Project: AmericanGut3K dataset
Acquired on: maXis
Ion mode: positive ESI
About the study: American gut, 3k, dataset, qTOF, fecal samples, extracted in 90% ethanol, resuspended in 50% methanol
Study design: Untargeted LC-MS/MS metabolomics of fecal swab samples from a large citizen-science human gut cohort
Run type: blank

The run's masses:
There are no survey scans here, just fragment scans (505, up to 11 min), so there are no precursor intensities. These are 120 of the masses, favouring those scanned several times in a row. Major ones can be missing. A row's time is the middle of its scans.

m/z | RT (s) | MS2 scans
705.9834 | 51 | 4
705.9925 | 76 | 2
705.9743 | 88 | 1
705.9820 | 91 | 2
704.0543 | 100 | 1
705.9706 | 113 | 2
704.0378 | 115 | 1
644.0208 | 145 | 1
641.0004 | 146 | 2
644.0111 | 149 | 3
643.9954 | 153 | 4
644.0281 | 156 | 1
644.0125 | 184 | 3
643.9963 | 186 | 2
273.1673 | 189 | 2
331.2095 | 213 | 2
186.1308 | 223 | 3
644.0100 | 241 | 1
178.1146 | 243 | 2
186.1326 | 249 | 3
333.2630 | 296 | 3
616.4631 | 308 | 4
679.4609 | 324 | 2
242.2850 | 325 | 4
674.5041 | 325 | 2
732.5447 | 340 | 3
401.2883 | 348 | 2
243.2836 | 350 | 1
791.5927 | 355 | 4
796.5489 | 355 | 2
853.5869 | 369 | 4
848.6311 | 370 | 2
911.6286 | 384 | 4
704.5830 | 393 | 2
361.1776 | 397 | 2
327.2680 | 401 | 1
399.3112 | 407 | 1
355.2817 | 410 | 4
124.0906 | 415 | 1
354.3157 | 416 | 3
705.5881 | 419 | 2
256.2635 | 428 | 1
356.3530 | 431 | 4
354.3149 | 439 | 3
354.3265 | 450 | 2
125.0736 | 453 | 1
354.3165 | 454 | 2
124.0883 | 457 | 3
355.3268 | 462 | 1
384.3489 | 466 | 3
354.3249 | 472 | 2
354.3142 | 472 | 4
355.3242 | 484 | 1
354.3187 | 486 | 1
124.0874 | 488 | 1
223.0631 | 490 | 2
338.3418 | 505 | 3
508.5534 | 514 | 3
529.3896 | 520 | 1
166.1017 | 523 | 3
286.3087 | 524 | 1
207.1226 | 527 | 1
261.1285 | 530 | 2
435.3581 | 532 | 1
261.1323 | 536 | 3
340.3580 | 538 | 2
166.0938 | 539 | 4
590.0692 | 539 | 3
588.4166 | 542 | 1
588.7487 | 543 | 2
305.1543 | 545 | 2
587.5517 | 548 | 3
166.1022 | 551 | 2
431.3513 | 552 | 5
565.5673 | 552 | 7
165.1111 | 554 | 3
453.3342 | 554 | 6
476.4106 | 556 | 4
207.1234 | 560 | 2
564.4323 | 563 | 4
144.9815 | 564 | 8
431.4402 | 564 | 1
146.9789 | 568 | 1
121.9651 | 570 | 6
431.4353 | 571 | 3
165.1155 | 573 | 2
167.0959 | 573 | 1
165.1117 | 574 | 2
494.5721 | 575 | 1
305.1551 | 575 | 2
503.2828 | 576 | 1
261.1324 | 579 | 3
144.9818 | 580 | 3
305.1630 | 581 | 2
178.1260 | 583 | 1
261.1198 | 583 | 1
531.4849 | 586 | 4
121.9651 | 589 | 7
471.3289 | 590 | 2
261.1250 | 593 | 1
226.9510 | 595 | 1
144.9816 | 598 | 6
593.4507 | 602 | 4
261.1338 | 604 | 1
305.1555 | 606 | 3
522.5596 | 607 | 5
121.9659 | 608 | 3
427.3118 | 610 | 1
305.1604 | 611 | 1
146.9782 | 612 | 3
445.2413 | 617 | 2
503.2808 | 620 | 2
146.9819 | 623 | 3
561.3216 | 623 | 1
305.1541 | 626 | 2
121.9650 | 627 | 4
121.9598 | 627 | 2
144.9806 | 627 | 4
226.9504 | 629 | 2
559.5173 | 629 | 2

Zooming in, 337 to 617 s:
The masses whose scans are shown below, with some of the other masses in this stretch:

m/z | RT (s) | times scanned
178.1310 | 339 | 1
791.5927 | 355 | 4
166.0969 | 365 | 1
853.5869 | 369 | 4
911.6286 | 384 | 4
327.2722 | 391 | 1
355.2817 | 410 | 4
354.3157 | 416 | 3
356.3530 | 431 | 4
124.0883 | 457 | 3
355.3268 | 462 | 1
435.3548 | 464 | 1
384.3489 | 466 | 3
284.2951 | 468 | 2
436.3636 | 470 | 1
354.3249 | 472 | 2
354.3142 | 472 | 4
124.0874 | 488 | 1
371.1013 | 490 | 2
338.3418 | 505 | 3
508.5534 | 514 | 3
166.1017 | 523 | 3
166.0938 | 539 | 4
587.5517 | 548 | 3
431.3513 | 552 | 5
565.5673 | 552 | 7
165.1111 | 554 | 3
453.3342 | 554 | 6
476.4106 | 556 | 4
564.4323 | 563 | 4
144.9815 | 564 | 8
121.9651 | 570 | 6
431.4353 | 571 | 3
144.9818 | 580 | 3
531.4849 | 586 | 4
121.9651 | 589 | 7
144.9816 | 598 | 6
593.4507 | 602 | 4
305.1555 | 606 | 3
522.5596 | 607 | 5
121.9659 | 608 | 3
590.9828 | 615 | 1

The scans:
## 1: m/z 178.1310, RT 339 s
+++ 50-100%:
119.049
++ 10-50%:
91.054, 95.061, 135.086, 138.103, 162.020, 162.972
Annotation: No formula scored well. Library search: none.

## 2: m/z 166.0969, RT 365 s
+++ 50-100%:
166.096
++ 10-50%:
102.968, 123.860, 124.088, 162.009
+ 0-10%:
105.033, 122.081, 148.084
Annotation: Ion formula probably C8H12N3O+. This scan alone may not settle the call.

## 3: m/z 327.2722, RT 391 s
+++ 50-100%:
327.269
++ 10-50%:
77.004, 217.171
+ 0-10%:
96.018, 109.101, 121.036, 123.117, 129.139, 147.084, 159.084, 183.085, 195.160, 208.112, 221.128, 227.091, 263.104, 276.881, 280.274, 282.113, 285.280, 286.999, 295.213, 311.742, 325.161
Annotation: By mass alone: 129.139 C7H17N2+, 123.117 C9H15+, 109.101 C8H13+, 96.018 C3H2N3O+. No formula scored well. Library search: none.

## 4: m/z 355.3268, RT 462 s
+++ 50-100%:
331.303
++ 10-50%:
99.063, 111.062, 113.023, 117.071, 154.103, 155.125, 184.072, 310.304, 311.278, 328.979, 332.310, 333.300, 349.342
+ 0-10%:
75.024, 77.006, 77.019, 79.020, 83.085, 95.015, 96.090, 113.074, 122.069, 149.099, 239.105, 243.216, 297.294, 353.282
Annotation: Losses from the precursor: CH3NO to 310.304. By mass alone: 113.023 C5H5O3+, 83.085 C6H11+. No formula scored well. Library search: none.

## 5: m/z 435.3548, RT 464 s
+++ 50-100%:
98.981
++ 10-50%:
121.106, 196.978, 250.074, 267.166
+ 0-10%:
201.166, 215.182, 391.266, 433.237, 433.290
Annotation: Ion formula probably C24H48N2NaO3+. This scan alone may not settle the call. Much of the strong signal is not assigned to this ion.

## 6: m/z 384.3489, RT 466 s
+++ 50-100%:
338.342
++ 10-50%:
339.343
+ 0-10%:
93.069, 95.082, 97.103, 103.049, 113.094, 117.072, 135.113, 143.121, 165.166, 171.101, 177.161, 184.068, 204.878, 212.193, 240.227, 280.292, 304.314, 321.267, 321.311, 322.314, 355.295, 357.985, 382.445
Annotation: Ion formula probably C23H46NO3+.
Peak assignments: 338.342: C22H44NO+ | 171.101: C9H15O3+ | 93.069: C7H9+

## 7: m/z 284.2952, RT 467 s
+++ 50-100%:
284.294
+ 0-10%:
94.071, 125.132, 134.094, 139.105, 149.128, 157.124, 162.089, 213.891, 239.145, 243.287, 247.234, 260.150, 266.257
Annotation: Ion formula probably C18H38NO+.

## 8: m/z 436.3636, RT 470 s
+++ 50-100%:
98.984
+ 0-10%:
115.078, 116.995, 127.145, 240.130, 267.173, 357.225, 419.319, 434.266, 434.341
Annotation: Ion formula probably C24H52O4P+. The selected precursor is its M+1 isotope peak.

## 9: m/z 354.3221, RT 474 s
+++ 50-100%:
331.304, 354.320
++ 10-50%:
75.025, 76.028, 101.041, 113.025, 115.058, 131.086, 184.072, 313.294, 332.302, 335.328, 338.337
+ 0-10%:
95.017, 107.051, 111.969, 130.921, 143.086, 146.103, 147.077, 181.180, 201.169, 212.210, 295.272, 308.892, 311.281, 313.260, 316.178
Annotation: By mass alone: 143.086 C11H11+, 131.086 C10H11+. No formula scored well. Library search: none.

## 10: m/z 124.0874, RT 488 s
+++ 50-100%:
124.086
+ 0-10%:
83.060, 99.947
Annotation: The ion is C6H10N3+. This scan alone may not settle the call.
Peak assignments: 124.086: precursor | 83.060: C4H7N2+

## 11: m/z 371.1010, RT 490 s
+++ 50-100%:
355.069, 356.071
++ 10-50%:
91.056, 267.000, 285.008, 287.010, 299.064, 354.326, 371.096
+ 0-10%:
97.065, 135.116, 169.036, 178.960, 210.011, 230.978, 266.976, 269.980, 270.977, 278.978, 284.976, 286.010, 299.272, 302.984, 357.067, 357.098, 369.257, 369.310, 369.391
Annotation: Likely siloxane background ion.

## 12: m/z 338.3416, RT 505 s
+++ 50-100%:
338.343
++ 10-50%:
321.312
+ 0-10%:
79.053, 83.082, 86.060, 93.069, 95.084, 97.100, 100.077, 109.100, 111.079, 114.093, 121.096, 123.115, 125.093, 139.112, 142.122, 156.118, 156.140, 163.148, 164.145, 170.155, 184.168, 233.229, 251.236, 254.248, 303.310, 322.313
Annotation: The ion is C22H44NO+. This scan alone may not settle the call.

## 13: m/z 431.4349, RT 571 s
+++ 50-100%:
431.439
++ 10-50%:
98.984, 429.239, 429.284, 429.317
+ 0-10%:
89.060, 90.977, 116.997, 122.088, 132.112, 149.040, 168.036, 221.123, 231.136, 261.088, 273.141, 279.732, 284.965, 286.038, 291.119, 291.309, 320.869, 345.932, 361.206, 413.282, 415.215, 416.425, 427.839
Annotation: By mass alone: 132.112 C5H14N3O+, 89.060 C4H9O2+. No formula scored well. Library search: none.

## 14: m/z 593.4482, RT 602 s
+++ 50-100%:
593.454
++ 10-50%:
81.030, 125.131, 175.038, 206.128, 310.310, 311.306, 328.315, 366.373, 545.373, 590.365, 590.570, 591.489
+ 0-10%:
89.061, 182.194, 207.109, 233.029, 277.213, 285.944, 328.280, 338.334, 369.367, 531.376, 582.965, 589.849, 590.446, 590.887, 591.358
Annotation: By mass alone: 125.131 C9H17+. No formula scored well. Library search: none.

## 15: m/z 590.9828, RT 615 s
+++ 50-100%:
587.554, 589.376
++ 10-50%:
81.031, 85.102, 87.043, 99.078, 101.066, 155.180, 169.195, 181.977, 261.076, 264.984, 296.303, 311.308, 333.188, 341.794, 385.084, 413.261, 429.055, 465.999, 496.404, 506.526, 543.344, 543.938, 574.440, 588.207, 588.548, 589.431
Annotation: By mass alone: 169.195 C12H25+, 87.043 C4H7O2+, 85.102 C6H13+. No formula scored well. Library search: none.

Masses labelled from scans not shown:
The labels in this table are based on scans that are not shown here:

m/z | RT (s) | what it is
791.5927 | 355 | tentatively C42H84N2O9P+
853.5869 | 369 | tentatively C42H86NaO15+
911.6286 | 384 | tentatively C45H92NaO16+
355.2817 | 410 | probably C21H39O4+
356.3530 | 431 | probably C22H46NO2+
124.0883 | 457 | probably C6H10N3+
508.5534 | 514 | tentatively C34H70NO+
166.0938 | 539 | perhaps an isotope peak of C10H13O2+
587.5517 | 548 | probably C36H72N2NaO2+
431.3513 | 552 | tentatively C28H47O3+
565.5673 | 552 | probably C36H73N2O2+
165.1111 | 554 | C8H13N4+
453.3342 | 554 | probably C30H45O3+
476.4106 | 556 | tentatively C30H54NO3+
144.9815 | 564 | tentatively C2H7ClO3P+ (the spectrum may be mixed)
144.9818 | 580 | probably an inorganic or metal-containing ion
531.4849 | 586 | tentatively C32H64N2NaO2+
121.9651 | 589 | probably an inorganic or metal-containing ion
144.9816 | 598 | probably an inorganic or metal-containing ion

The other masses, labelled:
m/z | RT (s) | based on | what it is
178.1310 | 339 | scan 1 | unassigned
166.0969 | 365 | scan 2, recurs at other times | tentatively C8H12N3O+ (perhaps background, or a peak's tail)
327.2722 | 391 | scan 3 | unassigned
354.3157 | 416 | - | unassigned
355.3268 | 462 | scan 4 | unassigned
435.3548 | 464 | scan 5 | tentatively C24H48N2NaO3+ (the spectrum may be mixed)
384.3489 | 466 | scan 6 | tentatively C23H46NO3+
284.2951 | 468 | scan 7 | tentatively C18H38NO+
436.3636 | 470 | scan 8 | perhaps an isotope peak of C24H52O4P+
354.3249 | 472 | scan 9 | unassigned
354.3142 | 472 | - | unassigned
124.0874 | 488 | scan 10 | probably C6H10N3+
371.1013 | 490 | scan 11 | probably a siloxane background ion
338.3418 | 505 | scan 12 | probably C22H44NO+
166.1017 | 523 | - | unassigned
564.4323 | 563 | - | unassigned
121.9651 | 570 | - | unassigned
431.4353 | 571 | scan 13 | unassigned
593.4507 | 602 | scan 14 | unassigned
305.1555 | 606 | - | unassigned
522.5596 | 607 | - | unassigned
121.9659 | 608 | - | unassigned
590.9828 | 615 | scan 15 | unassigned